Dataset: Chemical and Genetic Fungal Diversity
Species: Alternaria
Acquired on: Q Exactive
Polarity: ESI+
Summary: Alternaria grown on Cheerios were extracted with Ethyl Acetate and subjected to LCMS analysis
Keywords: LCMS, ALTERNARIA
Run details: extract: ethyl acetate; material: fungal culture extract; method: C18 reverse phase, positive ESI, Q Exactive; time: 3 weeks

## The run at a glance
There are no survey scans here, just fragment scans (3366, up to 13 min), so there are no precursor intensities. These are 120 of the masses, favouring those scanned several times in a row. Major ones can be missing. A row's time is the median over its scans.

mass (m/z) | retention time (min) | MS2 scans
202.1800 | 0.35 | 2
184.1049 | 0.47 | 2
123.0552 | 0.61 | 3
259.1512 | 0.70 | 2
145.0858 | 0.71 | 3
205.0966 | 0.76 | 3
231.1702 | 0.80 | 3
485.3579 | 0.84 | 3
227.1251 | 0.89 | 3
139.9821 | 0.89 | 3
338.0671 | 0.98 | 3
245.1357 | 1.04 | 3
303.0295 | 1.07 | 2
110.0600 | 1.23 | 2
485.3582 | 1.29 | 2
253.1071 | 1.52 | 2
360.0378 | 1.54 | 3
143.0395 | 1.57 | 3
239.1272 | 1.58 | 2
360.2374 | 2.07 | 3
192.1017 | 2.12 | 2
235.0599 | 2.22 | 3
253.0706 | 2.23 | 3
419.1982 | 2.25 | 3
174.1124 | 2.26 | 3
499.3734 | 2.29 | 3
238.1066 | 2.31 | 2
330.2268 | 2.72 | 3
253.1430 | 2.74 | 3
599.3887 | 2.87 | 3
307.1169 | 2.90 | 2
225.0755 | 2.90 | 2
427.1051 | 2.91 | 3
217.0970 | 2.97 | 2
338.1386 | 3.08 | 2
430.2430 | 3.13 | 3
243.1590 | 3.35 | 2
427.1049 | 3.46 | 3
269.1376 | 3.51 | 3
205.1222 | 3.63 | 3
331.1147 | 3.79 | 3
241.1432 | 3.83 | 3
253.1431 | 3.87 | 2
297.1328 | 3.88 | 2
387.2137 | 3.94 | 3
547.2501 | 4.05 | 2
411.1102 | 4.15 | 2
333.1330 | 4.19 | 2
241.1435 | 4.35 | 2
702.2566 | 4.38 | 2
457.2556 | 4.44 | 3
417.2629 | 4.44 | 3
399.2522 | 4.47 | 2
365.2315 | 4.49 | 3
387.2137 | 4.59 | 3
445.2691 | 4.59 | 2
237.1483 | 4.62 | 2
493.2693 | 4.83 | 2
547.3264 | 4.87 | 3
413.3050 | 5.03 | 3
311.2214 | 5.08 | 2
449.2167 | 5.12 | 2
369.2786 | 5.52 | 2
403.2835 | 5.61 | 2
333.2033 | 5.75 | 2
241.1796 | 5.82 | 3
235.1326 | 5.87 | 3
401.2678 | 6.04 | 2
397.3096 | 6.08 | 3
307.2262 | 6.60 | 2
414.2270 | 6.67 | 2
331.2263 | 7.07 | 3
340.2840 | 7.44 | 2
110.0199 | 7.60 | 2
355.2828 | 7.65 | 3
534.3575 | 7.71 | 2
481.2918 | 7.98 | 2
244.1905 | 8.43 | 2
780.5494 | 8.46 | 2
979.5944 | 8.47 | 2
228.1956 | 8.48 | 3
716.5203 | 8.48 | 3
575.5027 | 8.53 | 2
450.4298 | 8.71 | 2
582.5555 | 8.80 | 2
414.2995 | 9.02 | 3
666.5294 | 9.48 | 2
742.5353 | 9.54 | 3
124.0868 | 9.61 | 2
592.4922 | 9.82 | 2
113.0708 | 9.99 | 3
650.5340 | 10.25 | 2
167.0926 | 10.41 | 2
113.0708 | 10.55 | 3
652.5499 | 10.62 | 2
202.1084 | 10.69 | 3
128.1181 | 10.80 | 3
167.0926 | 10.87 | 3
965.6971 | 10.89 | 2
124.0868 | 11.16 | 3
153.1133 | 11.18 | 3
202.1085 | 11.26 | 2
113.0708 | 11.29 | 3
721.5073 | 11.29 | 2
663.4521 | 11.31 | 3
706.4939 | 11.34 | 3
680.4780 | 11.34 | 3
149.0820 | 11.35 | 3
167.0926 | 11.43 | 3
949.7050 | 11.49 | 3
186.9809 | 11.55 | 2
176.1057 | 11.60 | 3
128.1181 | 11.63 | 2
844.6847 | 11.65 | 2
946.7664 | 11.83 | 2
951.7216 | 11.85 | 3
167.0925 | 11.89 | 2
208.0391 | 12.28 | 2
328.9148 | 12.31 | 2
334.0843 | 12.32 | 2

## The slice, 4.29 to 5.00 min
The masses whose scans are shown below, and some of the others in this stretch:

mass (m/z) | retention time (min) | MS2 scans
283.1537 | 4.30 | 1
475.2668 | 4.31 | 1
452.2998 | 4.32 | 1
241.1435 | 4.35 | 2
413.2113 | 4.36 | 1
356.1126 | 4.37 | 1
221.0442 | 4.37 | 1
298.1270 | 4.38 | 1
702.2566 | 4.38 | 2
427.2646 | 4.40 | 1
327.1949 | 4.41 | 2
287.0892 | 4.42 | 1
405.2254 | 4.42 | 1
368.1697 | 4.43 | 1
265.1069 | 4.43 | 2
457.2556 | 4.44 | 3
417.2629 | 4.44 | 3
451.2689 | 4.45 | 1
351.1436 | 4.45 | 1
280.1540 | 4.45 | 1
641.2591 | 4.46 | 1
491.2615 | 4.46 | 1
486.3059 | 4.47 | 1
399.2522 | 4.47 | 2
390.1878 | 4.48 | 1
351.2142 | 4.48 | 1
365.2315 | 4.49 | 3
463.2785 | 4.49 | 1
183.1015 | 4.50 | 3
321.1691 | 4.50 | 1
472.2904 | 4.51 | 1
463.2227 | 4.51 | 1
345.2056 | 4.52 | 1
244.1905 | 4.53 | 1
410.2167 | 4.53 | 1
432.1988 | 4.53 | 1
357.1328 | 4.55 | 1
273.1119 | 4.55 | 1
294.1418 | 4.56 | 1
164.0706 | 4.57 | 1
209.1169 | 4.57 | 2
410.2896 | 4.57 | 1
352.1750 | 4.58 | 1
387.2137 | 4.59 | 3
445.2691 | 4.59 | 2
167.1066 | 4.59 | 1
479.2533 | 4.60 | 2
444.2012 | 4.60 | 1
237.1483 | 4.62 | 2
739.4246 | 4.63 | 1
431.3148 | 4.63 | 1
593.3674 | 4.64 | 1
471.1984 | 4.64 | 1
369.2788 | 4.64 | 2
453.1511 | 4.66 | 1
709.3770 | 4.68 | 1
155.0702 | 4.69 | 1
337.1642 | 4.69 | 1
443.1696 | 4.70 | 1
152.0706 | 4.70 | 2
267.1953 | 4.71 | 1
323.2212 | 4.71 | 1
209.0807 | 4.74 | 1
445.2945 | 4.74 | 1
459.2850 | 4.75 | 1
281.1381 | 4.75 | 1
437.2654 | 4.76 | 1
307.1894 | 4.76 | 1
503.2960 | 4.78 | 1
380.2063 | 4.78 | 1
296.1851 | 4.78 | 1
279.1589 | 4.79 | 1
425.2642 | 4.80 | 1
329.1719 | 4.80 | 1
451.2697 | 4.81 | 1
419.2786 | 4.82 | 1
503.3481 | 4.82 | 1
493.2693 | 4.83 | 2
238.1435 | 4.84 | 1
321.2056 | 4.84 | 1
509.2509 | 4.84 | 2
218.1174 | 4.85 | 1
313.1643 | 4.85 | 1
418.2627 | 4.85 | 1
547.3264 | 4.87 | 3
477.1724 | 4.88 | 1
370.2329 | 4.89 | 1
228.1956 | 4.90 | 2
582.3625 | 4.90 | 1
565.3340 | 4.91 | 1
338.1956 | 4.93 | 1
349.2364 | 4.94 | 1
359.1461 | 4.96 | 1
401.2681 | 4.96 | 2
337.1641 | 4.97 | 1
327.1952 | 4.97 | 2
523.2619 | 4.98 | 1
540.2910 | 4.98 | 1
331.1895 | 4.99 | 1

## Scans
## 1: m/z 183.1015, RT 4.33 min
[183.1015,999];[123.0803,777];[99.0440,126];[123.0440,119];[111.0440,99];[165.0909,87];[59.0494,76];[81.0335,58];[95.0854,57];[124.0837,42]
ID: The ion is C10H15O3+.
Annotated peaks:
- m/z 183.1015 C10H15O3+ (precursor)
- m/z 165.0909 C10H13O2+ (loss of H2O)
- m/z 123.0803 C8H11O+ (loss of C2H4O2)
- m/z 123.0440 C7H7O2+ (loss of C3H8O)
- m/z 111.0440 C6H7O2+ (loss of C4H8O)
- m/z 99.0440 C5H7O2+ (loss of C5H8O)
- m/z 95.0854 C7H11+ (loss of C3H4O3)
- m/z 81.0335 C5H5O+
- m/z 59.0494 C3H7O+

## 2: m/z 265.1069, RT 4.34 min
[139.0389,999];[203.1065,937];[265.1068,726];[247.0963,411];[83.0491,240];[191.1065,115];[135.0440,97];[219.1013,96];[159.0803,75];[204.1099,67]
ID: The ion is C14H17O5+.
Annotated peaks:
- m/z 265.1068 C14H17O5+ (precursor)
- m/z 247.0963 C14H15O4+ (loss of H2O)
- m/z 219.1013 C13H15O3+ (loss of CH2O2)
- m/z 203.1065 C13H15O2+ (loss of CH2O3)
- m/z 191.1065 C12H15O2+ (loss of C2H2O3)
- m/z 159.0803 C11H11O+
- m/z 139.0389 C7H7O3+
- m/z 135.0440 C8H7O2+
- m/z 83.0491 C5H7O+

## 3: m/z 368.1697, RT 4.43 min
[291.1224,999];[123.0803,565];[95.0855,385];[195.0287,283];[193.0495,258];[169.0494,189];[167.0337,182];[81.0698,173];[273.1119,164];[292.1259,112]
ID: Likely formula C18H22O7 ([M+NH4]+, ion C18H26NO7+).
Annotated peaks:
- m/z 291.1224 C16H19O5+ (loss of C2H7NO2)
- m/z 273.1119 C16H17O4+
- m/z 195.0287 C9H7O5+
- m/z 193.0495 C10H9O4+
- m/z 169.0494 C8H9O4+
- m/z 167.0337 C8H7O4+
- m/z 123.0803 C8H11O+
- m/z 95.0855 C7H11+
- m/z 81.0698 C6H9+
Possible structures for C18H22O7 [M+NH4]+ (probability):
- CC(=O)OC1CCCC(C)OC(=O)Cc2cc(O)cc(O)c2C(=O)C1 (in silico) (15%)
- Alterchromanone A, CC(=O)OC(C)CCCC1CC(=O)c2c(CC(=O)O)cc(O)cc2O1 (6%)
- none of these (79%)

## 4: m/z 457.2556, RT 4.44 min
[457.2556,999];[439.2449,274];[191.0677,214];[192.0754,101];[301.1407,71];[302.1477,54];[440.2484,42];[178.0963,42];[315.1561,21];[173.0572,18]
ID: Likely formula C25H38O6 ([M+Na]+, ion C25H38NaO6+).
Annotated peaks:
- m/z 457.2556 C25H38NaO6+ (precursor)
- m/z 439.2449 C25H36NaO5+ (loss of H2O)
- m/z 315.1561 C17H24NaO4+
- m/z 302.1477 C16H23NaO4+•
- m/z 301.1407 C16H22NaO4+
- m/z 191.0677 C9H12NaO3+
- m/z 173.0572 C9H10NaO2+

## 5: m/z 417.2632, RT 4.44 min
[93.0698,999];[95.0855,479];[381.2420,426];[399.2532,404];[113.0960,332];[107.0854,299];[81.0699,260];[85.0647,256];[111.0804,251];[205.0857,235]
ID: The ion is C25H37O5+.
Annotated peaks:
- m/z 399.2532 C25H35O4+ (loss of H2O)
- m/z 381.2420 C25H33O3+ (loss of 2 H2O)
- m/z 205.0857 C12H13O3+
- m/z 113.0960 C7H13O+
- m/z 111.0804 C7H11O+
- m/z 107.0854 C8H11+
- m/z 95.0855 C7H11+
- m/z 93.0698 C7H9+
- m/z 85.0647 C5H9O+
- m/z 81.0699 C6H9+

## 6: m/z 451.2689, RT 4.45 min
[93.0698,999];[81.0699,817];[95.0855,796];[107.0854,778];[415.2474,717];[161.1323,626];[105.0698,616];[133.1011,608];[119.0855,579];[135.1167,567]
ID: Best ion formula, uncertain: C25H39O7+.
Annotated peaks:
- m/z 415.2474 C25H35O5+ (loss of 2 H2O)
- m/z 161.1323 C12H17+
- m/z 135.1167 C10H15+
- m/z 133.1011 C10H13+
- m/z 119.0855 C9H11+
- m/z 107.0854 C8H11+
- m/z 105.0698 C8H9+
- m/z 95.0855 C7H11+
- m/z 93.0698 C7H9+
- m/z 81.0699 C6H9+

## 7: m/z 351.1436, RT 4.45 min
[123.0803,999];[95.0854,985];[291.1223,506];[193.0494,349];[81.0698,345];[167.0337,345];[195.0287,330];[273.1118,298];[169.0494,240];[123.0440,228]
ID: Elutes with scan 3, and the two masses fit one molecule, C18H22O7, as [M+NH4]+ there and [M+H]+ here. That would make the ion C18H23O7+.
Annotated peaks:
- m/z 291.1223 C16H19O5+ (loss of C2H4O2)
- m/z 273.1118 C16H17O4+ (loss of C2H6O3)
- m/z 195.0287 C9H7O5+
- m/z 193.0494 C10H9O4+
- m/z 169.0494 C8H9O4+
- m/z 167.0337 C8H7O4+
- m/z 123.0803 C8H11O+
- m/z 123.0440 C7H7O2+
- m/z 95.0854 C7H11+
- m/z 81.0698 C6H9+
Possible structures for C18H22O7 [M+H]+ (probability):
- Alterchromanone A, CC(=O)OC(C)CCCC1CC(=O)c2c(CC(=O)O)cc(O)cc2O1 (10%)
- CC(=O)OC1CCCC(C)OC(=O)Cc2cc(O)cc(O)c2C(=O)C1 (in silico) (8%)
- none of these (82%)

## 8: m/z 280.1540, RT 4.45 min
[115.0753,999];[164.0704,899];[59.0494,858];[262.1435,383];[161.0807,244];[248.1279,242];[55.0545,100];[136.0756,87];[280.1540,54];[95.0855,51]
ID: The ion is C15H22NO4+.
Annotated peaks:
- m/z 280.1540 C15H22NO4+ (precursor)
- m/z 262.1435 C15H20NO3+ (loss of H2O)
- m/z 248.1279 C14H18NO3+ (loss of CH4O)
- m/z 164.0704 C9H10NO2+
- m/z 161.0807 C7H13O4+
- m/z 136.0756 C8H10NO+
- m/z 115.0753 C6H11O2+
- m/z 95.0855 C7H11+
- m/z 59.0494 C3H7O+
- m/z 55.0545 C4H7+

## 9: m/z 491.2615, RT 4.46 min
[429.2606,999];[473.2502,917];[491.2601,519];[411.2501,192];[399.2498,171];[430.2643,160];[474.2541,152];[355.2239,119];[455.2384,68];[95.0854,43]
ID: Likely formula C25H40O8 ([M+Na]+, ion C25H40NaO8+).
Annotated peaks:
- m/z 491.2601 C25H40NaO8+ (precursor)
- m/z 473.2502 C25H38NaO7+ (loss of H2O)
- m/z 429.2606 C24H38NaO5+ (loss of CH2O3)
- m/z 411.2501 C24H36NaO4+ (loss of CH4O4)
- m/z 399.2498 C23H36NaO4+ (loss of C2H4O4)
- m/z 355.2239 C21H32NaO3+
- m/z 95.0854 C7H11+

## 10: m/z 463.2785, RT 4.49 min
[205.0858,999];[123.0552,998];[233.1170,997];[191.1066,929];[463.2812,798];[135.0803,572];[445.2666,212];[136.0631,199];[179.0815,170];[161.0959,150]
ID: Best ion formula, uncertain: C25H39N2O6+. This scan alone may not settle the call.
Annotated peaks:
- m/z 463.2812 C25H39N2O6+ (precursor)
- m/z 233.1170 C14H17O3+
- m/z 205.0858 C12H13O3+
- m/z 191.1066 C12H15O2+
- m/z 179.0815 C9H11N2O2+
- m/z 161.0959 C11H13O+
- m/z 136.0631 C7H8N2O+•
- m/z 135.0803 C9H11O+
- m/z 123.0552 C6H7N2O+

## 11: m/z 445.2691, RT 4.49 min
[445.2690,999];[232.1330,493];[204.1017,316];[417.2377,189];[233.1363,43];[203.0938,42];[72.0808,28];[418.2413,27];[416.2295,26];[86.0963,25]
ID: Best ion formula, uncertain: C25H37N2O5+.
Annotated peaks:
- m/z 445.2690 C25H37N2O5+ (precursor)
- m/z 417.2377 C23H33N2O5+ (loss of C2H4)
- m/z 232.1330 C14H18NO2+
- m/z 204.1017 C12H14NO2+
- m/z 86.0963 C5H12N+
- m/z 72.0808 C4H10N+

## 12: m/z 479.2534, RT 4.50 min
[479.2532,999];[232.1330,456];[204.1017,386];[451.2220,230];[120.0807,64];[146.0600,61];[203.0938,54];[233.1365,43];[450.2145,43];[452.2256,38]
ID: The ion is C28H35N2O5+.
Annotated peaks:
- m/z 479.2532 C28H35N2O5+ (precursor)
- m/z 451.2220 C26H31N2O5+ (loss of C2H4)
- m/z 232.1330 C14H18NO2+
- m/z 204.1017 C12H14NO2+
- m/z 203.0938 C12H13NO2+•
- m/z 146.0600 C9H8NO+
- m/z 120.0807 C8H10N+

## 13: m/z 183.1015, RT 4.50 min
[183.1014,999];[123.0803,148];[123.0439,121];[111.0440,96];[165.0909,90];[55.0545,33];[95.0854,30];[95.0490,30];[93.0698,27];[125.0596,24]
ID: The ion is C10H15O3+.
Annotated peaks:
- m/z 183.1014 C10H15O3+ (precursor)
- m/z 165.0909 C10H13O2+ (loss of H2O)
- m/z 125.0596 C7H9O2+ (loss of C3H6O)
- m/z 123.0803 C8H11O+ (loss of C2H4O2)
- m/z 123.0439 C7H7O2+ (loss of C3H8O)
- m/z 111.0440 C6H7O2+ (loss of C4H8O)
- m/z 95.0854 C7H11+ (loss of C3H4O3)
- m/z 95.0490 C6H7O+ (loss of C4H8O2)
- m/z 93.0698 C7H9+ (loss of C3H6O3)
- m/z 55.0545 C4H7+

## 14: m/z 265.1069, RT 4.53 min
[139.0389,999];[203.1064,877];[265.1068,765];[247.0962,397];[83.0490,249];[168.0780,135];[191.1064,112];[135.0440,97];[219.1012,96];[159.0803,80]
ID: The ion is C14H17O5+.
Annotated peaks:
- m/z 265.1068 C14H17O5+ (precursor)
- m/z 247.0962 C14H15O4+ (loss of H2O)
- m/z 219.1012 C13H15O3+ (loss of CH2O2)
- m/z 203.1064 C13H15O2+ (loss of CH2O3)
- m/z 191.1064 C12H15O2+ (loss of C2H2O3)
- m/z 168.0780 C9H12O3+•
- m/z 159.0803 C11H11O+
- m/z 139.0389 C7H7O3+
- m/z 135.0440 C8H7O2+
- m/z 83.0490 C5H7O+

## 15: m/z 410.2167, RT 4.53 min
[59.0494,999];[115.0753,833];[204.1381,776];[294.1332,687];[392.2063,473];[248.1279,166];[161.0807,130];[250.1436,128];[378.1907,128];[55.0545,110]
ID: Likely formula C21H31NO7 ([M+H]+, ion C21H32NO7+).
Annotated peaks:
- m/z 392.2063 C21H30NO6+ (loss of H2O)
- m/z 378.1907 C20H28NO6+ (loss of CH4O)
- m/z 294.1332 C15H20NO5+
- m/z 250.1436 C14H20NO3+
- m/z 248.1279 C14H18NO3+
- m/z 204.1381 C13H18NO+
- m/z 161.0807 C7H13O4+
- m/z 115.0753 C6H11O2+
- m/z 59.0494 C3H7O+
- m/z 55.0545 C4H7+

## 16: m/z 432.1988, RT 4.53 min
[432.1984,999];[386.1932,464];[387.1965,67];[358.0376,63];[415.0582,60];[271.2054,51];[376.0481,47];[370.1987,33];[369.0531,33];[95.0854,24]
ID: Elutes with scan 15, and together they fit one molecule, C21H31NO7, as [M+H]+ there and [M+Na]+ here. That would make the ion C21H31NNaO7+.
Annotated peaks:
- m/z 432.1984 C21H31NNaO7+ (precursor)
- m/z 386.1932 C20H29NNaO5+ (loss of CH2O2)
- m/z 370.1987 C20H29NNaO4+ (loss of CH2O3)
- m/z 271.2054 C19H27O+
- m/z 95.0854 C7H11+

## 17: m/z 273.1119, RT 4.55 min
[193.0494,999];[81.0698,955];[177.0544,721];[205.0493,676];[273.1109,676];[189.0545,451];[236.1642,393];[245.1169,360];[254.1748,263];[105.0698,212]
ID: The ion is C16H17O4+.
Annotated peaks:
- m/z 273.1109 C16H17O4+ (precursor)
- m/z 245.1169 C15H17O3+ (loss of CO)
- m/z 205.0493 C11H9O4+ (loss of C5H8)
- m/z 193.0494 C10H9O4+ (loss of C6H8)
- m/z 189.0545 C11H9O3+ (loss of C5H8O)
- m/z 177.0544 C10H9O3+ (loss of C6H8O)
- m/z 105.0698 C8H9+
- m/z 81.0698 C6H9+

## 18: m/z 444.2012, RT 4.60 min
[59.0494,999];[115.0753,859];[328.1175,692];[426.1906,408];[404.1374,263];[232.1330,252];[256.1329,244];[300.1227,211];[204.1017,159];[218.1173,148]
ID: Best ion formula, uncertain: C24H30NO7+.
Annotated peaks:
- m/z 426.1906 C24H28NO6+ (loss of H2O)
- m/z 328.1175 C18H18NO5+
- m/z 300.1227 C17H18NO4+
- m/z 256.1329 C16H18NO2+
- m/z 232.1330 C14H18NO2+
- m/z 218.1173 C13H16NO2+
- m/z 204.1017 C12H14NO2+
- m/z 115.0753 C6H11O2+
- m/z 59.0494 C3H7O+

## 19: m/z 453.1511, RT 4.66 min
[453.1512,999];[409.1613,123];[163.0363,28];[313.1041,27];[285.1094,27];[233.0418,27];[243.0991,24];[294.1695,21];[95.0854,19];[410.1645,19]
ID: Likely formula C23H26O8 ([M+Na]+, ion C23H26NaO8+).
Annotated peaks:
- m/z 453.1512 C23H26NaO8+ (precursor)
- m/z 409.1613 C22H26NaO6+ (loss of CO2)
- m/z 313.1041 C16H18NaO5+
- m/z 285.1094 C15H18NaO4+
- m/z 243.0991 C13H16NaO3+
- m/z 233.0418 C10H10NaO5+
- m/z 163.0363 C7H8NaO3+
- m/z 95.0854 C7H11+

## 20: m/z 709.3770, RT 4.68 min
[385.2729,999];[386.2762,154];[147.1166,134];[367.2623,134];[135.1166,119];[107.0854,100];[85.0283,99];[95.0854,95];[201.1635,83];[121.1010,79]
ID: Mass differences fit C12H20O10 to 385.2729. Small ions: 147.1166 C11H15+, 135.1166 C10H15+, 107.0854 C8H11+, 95.0854 C7H11+, 85.0283 C4H5O2+. Formula candidates: C37H57O13+ 0.37.

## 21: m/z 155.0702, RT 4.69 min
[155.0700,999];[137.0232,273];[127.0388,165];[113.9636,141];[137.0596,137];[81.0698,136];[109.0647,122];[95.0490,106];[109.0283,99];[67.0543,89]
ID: Likely formula C8H10O3 ([M+H]+, ion C8H11O3+).
Annotated peaks:
- m/z 155.0700 C8H11O3+ (precursor)
- m/z 137.0596 C8H9O2+ (loss of H2O)
- m/z 127.0388 C6H7O3+ (loss of C2H4)
- m/z 109.0647 C7H9O+ (loss of CH2O2)
- m/z 109.0283 C6H5O2+ (loss of C2H6O)
- m/z 95.0490 C6H7O+ (loss of C2H4O2)
- m/z 81.0698 C6H9+ (loss of C2H2O3)
- m/z 67.0543 C5H7+ (loss of C3H4O3)

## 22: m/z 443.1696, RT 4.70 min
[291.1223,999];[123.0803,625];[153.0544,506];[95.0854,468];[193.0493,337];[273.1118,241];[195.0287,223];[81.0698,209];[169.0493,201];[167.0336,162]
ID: Best ion formula, uncertain: C24H27O8+.
Annotated peaks:
- m/z 291.1223 C16H19O5+
- m/z 273.1118 C16H17O4+
- m/z 195.0287 C9H7O5+
- m/z 193.0493 C10H9O4+
- m/z 169.0493 C8H9O4+
- m/z 167.0336 C8H7O4+
- m/z 153.0544 C8H9O3+
- m/z 123.0803 C8H11O+
- m/z 95.0854 C7H11+
- m/z 81.0698 C6H9+

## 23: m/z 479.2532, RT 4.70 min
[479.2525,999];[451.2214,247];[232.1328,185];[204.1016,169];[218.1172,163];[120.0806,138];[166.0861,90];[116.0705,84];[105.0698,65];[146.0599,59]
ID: Best ion formula, uncertain: C28H35N2O5+.
Annotated peaks:
- m/z 479.2525 C28H35N2O5+ (precursor)
- m/z 451.2214 C26H31N2O5+ (loss of C2H4)
- m/z 232.1328 C14H18NO2+
- m/z 218.1172 C13H16NO2+
- m/z 204.1016 C12H14NO2+
- m/z 166.0861 C9H12NO2+
- m/z 146.0599 C9H8NO+
- m/z 120.0806 C8H10N+
- m/z 116.0705 C5H10NO2+
- m/z 105.0698 C8H9+

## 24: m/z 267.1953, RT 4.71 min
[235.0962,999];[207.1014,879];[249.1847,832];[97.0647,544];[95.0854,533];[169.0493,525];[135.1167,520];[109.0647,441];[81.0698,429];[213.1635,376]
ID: Best ion formula, uncertain: C16H27O3+.
Annotated peaks:
- m/z 249.1847 C16H25O2+ (loss of H2O)
- m/z 213.1635 C16H21+ (loss of 3 H2O)
- m/z 135.1167 C10H15+
- m/z 109.0647 C7H9O+
- m/z 97.0647 C6H9O+
- m/z 95.0854 C7H11+
- m/z 81.0698 C6H9+
Possible structures for C16H26O3 [M+H]+ (probability):
- 3,5-diethyl-5-(2-ethyl-5-oxohexyl)furan-2-one, CCC1=CC(CC)(CC(CC)CCC(C)=O)OC1=O (10%)
- Juvenile hormone II acid, CCC1(C)OC1CCC(C)=CCCC(C)=CC(=O)O (9%)
- none of these (81%)

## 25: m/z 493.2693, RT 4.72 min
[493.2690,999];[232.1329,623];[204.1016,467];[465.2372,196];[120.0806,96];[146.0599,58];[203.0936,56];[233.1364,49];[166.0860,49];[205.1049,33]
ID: Likely formula C29H36N2O5 ([M+H]+, ion C29H37N2O5+).
Annotated peaks:
- m/z 493.2690 C29H37N2O5+ (precursor)
- m/z 465.2372 C27H33N2O5+ (loss of C2H4)
- m/z 232.1329 C14H18NO2+
- m/z 204.1016 C12H14NO2+
- m/z 166.0860 C9H12NO2+
- m/z 146.0599 C9H8NO+
- m/z 120.0806 C8H10N+

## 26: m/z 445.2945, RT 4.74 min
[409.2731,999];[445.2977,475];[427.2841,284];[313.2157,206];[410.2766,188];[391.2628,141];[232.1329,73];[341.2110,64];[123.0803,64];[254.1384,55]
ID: Likely formula C27H40O5 ([M+H]+, ion C27H41O5+).
Annotated peaks:
- m/z 445.2977 C27H41O5+ (precursor)
- m/z 427.2841 C27H39O4+ (loss of H2O)
- m/z 409.2731 C27H37O3+ (loss of 2 H2O)
- m/z 391.2628 C27H35O2+ (loss of 3 H2O)
- m/z 341.2110 C22H29O3+
- m/z 313.2157 C21H29O2+
- m/z 123.0803 C8H11O+

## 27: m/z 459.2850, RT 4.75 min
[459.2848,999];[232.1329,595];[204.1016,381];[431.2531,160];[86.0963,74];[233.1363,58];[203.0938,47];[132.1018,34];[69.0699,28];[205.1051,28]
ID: Best ion formula, uncertain: C26H39N2O5+.
Annotated peaks:
- m/z 459.2848 C26H39N2O5+ (precursor)
- m/z 431.2531 C24H35N2O5+ (loss of C2H4)
- m/z 232.1329 C14H18NO2+
- m/z 204.1016 C12H14NO2+
- m/z 132.1018 C6H14NO2+
- m/z 86.0963 C5H12N+
- m/z 69.0699 C5H9+

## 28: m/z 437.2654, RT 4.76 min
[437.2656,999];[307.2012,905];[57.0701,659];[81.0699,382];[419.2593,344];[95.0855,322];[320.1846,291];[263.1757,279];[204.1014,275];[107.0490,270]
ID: Small ions: 107.0490 C7H7O+, 95.0855 C7H11+, 81.0699 C6H9+, 57.0701 C4H9+. Formula candidates: C23H37N2O6+ 0.09.

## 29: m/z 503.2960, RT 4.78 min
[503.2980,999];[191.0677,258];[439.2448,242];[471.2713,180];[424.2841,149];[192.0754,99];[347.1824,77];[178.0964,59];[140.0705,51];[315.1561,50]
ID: Best ion formula, uncertain: C27H44NaO7+. This scan alone may not settle the call.
Annotated peaks:
- m/z 503.2980 C27H44NaO7+ (precursor)
- m/z 471.2713 C26H40NaO6+ (loss of CH4O)
- m/z 347.1824 C18H28NaO5+
- m/z 315.1561 C17H24NaO4+
- m/z 191.0677 C9H12NaO3+

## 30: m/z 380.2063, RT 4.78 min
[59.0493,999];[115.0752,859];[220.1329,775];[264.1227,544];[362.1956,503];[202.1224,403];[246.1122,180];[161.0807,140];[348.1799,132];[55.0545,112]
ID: The ion is C20H30NO6+.
Annotated peaks:
- m/z 362.1956 C20H28NO5+ (loss of H2O)
- m/z 348.1799 C19H26NO5+ (loss of CH4O)
- m/z 264.1227 C14H18NO4+
- m/z 246.1122 C14H16NO3+
- m/z 220.1329 C13H18NO2+
- m/z 202.1224 C13H16NO+
- m/z 161.0807 C7H13O4+
- m/z 115.0752 C6H11O2+
- m/z 59.0493 C3H7O+
- m/z 55.0545 C4H7+

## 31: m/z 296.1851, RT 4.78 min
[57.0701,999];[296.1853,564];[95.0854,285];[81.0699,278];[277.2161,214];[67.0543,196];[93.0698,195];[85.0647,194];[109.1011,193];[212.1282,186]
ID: Best ion formula, uncertain: C16H26NO4+.
Annotated peaks:
- m/z 296.1853 C16H26NO4+ (precursor)
- m/z 212.1282 C11H18NO3+ (loss of C5H8O)
- m/z 109.1011 C8H13+
- m/z 95.0854 C7H11+
- m/z 93.0698 C7H9+
- m/z 85.0647 C5H9O+
- m/z 81.0699 C6H9+
- m/z 67.0543 C5H7+
- m/z 57.0701 C4H9+

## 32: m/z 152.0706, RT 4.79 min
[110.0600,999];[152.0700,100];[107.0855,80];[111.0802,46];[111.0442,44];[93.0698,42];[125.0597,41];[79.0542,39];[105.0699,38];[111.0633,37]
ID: [M+H]+ of C8H9NO2; best candidate, uncertain: Acetaminophen, CC(=O)Nc1ccc(O)cc1.
Annotated peaks:
- m/z 152.0700 C8H10NO2+ (precursor)
- m/z 125.0597 C7H9O2+ (loss of HCN)
- m/z 111.0442 C6H7O2+ (loss of C2H3N)
- m/z 110.0600 C6H8NO+ (loss of C2H2O)
- m/z 93.0698 C7H9+ (loss of CHNO2)
Possible structures for C8H9NO2 [M+H]+ (probability):
- Acetaminophen, CC(=O)Nc1ccc(O)cc1 (50%)
- 3-Acetamidophenol, CC(=O)Nc1cccc(O)c1 (13%)
- N-(6-oxocyclohexa-1,4-dien-1-yl)acetamide, CC(=O)NC1=CCC=CC1=O (3%)
- none of these (34%)

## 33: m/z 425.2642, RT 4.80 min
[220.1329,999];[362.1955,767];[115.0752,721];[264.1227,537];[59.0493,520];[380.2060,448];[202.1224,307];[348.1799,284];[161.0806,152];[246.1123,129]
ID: Best ion formula, uncertain: C22H37N2O6+. Another ion of the same compound would help confirm this.
Annotated peaks:
- m/z 380.2060 C20H30NO6+ (loss of C2H7N)
- m/z 362.1955 C20H28NO5+
- m/z 348.1799 C19H26NO5+
- m/z 264.1227 C14H18NO4+
- m/z 220.1329 C13H18NO2+
- m/z 202.1224 C13H16NO+
- m/z 161.0806 C7H13O4+
- m/z 115.0752 C6H11O2+
- m/z 59.0493 C3H7O+

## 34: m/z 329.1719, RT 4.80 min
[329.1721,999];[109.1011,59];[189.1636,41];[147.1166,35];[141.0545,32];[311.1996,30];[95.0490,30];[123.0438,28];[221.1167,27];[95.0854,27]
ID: Likely formula C18H26O4 ([M+Na]+, ion C18H26NaO4+).
Annotated peaks:
- m/z 329.1721 C18H26NaO4+ (precursor)
- m/z 221.1167 C13H17O3+
- m/z 189.1636 C14H21+
- m/z 147.1166 C11H15+
- m/z 141.0545 C7H9O3+
- m/z 123.0438 C7H7O2+
- m/z 109.1011 C8H13+
- m/z 95.0854 C7H11+
- m/z 95.0490 C6H7O+

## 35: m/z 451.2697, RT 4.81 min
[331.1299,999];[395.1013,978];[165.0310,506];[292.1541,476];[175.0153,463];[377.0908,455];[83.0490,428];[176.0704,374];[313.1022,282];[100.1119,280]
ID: Best ion formula, uncertain: C25H39O7+. This scan alone may not settle the call. Much of the strong signal is not assigned to this ion.

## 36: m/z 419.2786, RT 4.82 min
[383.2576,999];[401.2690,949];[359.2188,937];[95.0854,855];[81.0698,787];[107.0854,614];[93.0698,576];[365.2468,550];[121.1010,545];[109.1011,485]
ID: Likely formula C25H38O5 ([M+H]+, ion C25H39O5+).
Annotated peaks:
- m/z 401.2690 C25H37O4+ (loss of H2O)
- m/z 383.2576 C25H35O3+ (loss of 2 H2O)
- m/z 365.2468 C25H33O2+ (loss of 3 H2O)
- m/z 109.1011 C8H13+
- m/z 107.0854 C8H11+
- m/z 95.0854 C7H11+
- m/z 93.0698 C7H9+
- m/z 81.0698 C6H9+

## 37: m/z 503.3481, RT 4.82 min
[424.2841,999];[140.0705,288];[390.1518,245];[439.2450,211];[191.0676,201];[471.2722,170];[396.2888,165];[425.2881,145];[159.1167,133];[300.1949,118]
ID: The ion is C29H47N2O5+.
Annotated peaks:
- m/z 424.2841 C27H38NO3+
- m/z 396.2888 C26H38NO2+
- m/z 300.1949 C19H26NO2+
- m/z 159.1167 C12H15+
- m/z 140.0705 C7H10NO2+

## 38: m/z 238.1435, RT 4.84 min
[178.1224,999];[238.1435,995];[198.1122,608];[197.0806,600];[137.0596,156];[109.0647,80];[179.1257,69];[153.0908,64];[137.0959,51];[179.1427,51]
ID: Best ion formula, uncertain: C13H20NO3+.
Annotated peaks:
- m/z 238.1435 C13H20NO3+ (precursor)
- m/z 198.1122 C10H16NO3+ (loss of C3H4)
- m/z 179.1427 C12H19O+ (loss of CHNO2)
- m/z 178.1224 C11H16NO+ (loss of C2H4O2)
- m/z 153.0908 C9H13O2+ (loss of C4H7NO)
- m/z 137.0959 C9H13O+
- m/z 137.0596 C8H9O2+
- m/z 109.0647 C7H9O+

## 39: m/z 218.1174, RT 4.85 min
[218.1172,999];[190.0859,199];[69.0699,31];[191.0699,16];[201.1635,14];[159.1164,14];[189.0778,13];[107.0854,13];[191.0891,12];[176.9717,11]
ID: Likely formula C13H15NO2 ([M+H]+, ion C13H16NO2+).
Annotated peaks:
- m/z 218.1172 C13H16NO2+ (precursor)
- m/z 190.0859 C11H12NO2+ (loss of C2H4)
- m/z 159.1164 C12H15+ (loss of CHNO2)
- m/z 107.0854 C8H11+
- m/z 69.0699 C5H9+

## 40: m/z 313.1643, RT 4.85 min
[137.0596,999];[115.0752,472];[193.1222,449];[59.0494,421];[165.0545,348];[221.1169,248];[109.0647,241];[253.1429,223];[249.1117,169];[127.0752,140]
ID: Likely formula C16H24O6 ([M+H]+, ion C16H25O6+).
Annotated peaks:
- m/z 253.1429 C14H21O4+ (loss of C2H4O2)
- m/z 249.1117 C14H17O4+
- m/z 221.1169 C13H17O3+ (loss of C3H8O3)
- m/z 193.1222 C12H17O2+
- m/z 165.0545 C9H9O3+
- m/z 137.0596 C8H9O2+
- m/z 127.0752 C7H11O2+
- m/z 115.0752 C6H11O2+
- m/z 109.0647 C7H9O+
- m/z 59.0494 C3H7O+
Possible structures for C16H24O6 [M+H]+ (probability):
- Murranofuran A, CCC(C)(C(=O)OC)C(=O)C1=COC(OC)C1C(C)C(C)=O (35%)
- none of these (65%)

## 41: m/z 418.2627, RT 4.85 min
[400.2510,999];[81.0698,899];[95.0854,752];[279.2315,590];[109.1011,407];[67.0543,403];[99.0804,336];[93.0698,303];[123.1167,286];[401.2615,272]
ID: Likely formula C21H39NO5S ([M+H]+, ion C21H40NO5S+).
Annotated peaks:
- m/z 400.2510 C21H38NO4S+ (loss of H2O)
- m/z 279.2315 C18H31O2+
- m/z 123.1167 C9H15+
- m/z 109.1011 C8H13+
- m/z 99.0804 C6H11O+
- m/z 95.0854 C7H11+
- m/z 93.0698 C7H9+
- m/z 81.0698 C6H9+
- m/z 67.0543 C5H7+
Possible structures for C21H39NO5S [M+H]+ (probability):
- CCCCCC(O)C(CC=CCCCCCCCC(=O)O)SCC(N)C(=O)O (in silico) (12%)
- none of these (88%)

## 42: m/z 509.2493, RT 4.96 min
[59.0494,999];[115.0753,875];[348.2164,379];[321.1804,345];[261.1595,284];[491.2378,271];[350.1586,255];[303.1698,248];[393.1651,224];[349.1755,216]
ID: Best ion formula, uncertain: C25H37N2O9+.
Annotated peaks:
- m/z 491.2378 C25H35N2O8+ (loss of H2O)
- m/z 393.1651 C19H25N2O7+
- m/z 350.1586 C18H24NO6+
- m/z 349.1755 C18H25N2O5+
- m/z 348.2164 C20H30NO4+
- m/z 321.1804 C17H25N2O4+
- m/z 303.1698 C17H23N2O3+
- m/z 261.1595 C15H21N2O2+
- m/z 115.0753 C6H11O2+
- m/z 59.0494 C3H7O+

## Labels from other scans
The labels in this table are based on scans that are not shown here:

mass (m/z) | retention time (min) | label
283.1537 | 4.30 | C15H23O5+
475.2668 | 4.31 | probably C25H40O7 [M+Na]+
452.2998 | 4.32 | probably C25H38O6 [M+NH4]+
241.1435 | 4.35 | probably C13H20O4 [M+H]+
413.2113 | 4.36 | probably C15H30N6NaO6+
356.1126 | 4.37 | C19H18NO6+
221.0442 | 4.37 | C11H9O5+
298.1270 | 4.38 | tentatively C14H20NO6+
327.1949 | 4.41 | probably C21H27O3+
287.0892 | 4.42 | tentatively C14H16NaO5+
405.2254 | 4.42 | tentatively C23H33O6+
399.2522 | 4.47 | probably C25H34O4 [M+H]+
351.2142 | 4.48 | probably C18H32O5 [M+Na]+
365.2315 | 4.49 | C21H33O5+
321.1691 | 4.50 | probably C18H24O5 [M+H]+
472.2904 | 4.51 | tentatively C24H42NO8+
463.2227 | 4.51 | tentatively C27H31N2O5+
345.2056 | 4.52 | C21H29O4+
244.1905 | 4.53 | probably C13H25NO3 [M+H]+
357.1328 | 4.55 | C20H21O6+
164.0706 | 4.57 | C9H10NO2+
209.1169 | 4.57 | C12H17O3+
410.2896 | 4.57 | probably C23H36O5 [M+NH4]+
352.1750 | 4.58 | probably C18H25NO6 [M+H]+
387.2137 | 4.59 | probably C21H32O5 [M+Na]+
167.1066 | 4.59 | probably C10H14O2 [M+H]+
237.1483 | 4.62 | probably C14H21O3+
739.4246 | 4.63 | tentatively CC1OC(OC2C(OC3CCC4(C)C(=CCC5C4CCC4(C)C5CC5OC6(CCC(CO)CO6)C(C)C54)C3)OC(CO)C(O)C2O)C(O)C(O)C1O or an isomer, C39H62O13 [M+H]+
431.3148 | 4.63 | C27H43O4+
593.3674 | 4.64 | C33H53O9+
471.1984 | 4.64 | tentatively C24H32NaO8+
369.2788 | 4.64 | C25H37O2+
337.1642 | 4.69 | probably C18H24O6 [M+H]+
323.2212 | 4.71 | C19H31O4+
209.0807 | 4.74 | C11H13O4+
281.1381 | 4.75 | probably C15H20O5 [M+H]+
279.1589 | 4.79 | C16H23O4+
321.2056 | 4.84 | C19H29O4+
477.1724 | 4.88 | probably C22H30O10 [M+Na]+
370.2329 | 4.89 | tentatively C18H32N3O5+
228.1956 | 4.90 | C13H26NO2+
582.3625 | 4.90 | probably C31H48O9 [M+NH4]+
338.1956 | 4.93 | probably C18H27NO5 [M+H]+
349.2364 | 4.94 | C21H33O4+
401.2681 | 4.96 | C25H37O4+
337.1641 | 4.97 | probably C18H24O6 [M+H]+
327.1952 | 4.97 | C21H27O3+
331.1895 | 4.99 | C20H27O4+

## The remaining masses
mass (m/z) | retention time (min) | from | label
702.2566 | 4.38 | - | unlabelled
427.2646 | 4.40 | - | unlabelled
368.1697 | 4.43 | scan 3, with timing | probably [M+NH4]+ of the molecule that gives 351.1436 (C18H22O7)
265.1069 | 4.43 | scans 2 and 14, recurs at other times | C14H17O5+ (perhaps background, or a peak's tail)
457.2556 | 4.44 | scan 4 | probably C25H38O6 [M+Na]+
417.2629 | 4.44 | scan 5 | C25H37O5+
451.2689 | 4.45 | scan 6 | tentatively C25H39O7+
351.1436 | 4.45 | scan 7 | probably C18H22O7 [M+H]+
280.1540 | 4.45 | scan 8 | C15H22NO4+
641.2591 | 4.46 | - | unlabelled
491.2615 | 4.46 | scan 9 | probably C25H40O8 [M+Na]+
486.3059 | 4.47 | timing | probably [M+NH4]+ of the molecule that gives 491.2615 (C25H40O8)
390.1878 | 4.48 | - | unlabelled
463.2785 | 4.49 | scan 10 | tentatively C25H39N2O6+
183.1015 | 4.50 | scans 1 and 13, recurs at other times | C10H15O3+ (perhaps background, or a peak's tail)
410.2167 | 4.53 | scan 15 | probably C21H31NO7 [M+H]+
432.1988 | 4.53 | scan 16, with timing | probably [M+Na]+ of the molecule that gives 410.2167 (C21H31NO7)
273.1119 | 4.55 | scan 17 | C16H17O4+
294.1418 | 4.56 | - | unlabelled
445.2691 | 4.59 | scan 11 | tentatively C25H37N2O5+
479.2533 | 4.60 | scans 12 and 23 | C28H35N2O5+
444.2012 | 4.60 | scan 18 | tentatively C24H30NO7+
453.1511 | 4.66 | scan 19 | probably C23H26O8 [M+Na]+
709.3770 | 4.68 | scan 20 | unlabelled
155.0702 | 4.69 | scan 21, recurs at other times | probably C8H10O3 [M+H]+ (perhaps background, or a peak's tail)
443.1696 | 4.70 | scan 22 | tentatively C24H27O8+
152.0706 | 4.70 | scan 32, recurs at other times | tentatively Acetaminophen, C8H9NO2 [M+H]+ (perhaps background, or a peak's tail)
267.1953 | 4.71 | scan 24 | tentatively C16H27O3+
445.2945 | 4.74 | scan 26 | probably C27H40O5 [M+H]+
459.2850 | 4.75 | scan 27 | tentatively C26H39N2O5+
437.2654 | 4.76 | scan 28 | unlabelled
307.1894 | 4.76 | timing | probably [M+H]+ of the molecule that gives 329.1719 (C18H26O4)
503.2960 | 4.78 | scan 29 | tentatively C27H44NaO7+
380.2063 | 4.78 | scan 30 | C20H30NO6+
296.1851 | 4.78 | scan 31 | tentatively C16H26NO4+
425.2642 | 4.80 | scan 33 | tentatively C22H37N2O6+
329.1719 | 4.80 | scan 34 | probably C18H26O4 [M+Na]+
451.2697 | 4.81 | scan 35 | tentatively C25H39O7+ (the spectrum may be mixed)
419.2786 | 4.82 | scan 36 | probably C25H38O5 [M+H]+
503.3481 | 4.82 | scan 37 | C29H47N2O5+
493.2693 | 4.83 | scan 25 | probably C29H36N2O5 [M+H]+
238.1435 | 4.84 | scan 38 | tentatively C13H20NO3+
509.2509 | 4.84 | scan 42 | tentatively C25H37N2O9+
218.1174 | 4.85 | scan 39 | probably C13H15NO2 [M+H]+
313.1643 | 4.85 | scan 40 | probably C16H24O6 [M+H]+
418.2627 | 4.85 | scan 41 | probably C21H39NO5S [M+H]+
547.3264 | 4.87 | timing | probably [M+H-H2O]+ of the molecule that gives 582.3625 (C31H48O9)
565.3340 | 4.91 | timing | probably [M+H]+ of the molecule that gives 582.3625 (C31H48O9)
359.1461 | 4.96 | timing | probably [M+Na]+ of the molecule that gives 337.1641 (C18H24O6)
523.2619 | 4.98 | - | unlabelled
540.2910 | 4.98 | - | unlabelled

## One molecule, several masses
- At 4.45 min, 2 masses probably come from one molecule, C18H22O7: 351.1436 [M+H]+ and 368.1697 [M+NH4]+.
- At 4.46 min, 2 masses probably come from one molecule, C25H40O8: 491.2615 [M+Na]+ and 486.3059 [M+NH4]+.
- At 4.53 min, 2 masses probably come from one molecule, C21H31NO7: 410.2167 [M+H]+ and 432.1988 [M+Na]+.
- At 4.80 min, 2 masses probably come from one molecule, C18H26O4: 329.1719 [M+Na]+ and 307.1894 [M+H]+.
- At 4.90 min, 3 masses probably come from one molecule, C31H48O9: 582.3625 [M+NH4]+, 565.3340 [M+H]+ and 547.3264 [M+H-H2O]+.
- At 4.97 min, 2 masses probably come from one molecule, C18H24O6: 337.1641 [M+H]+ and 359.1461 [M+Na]+.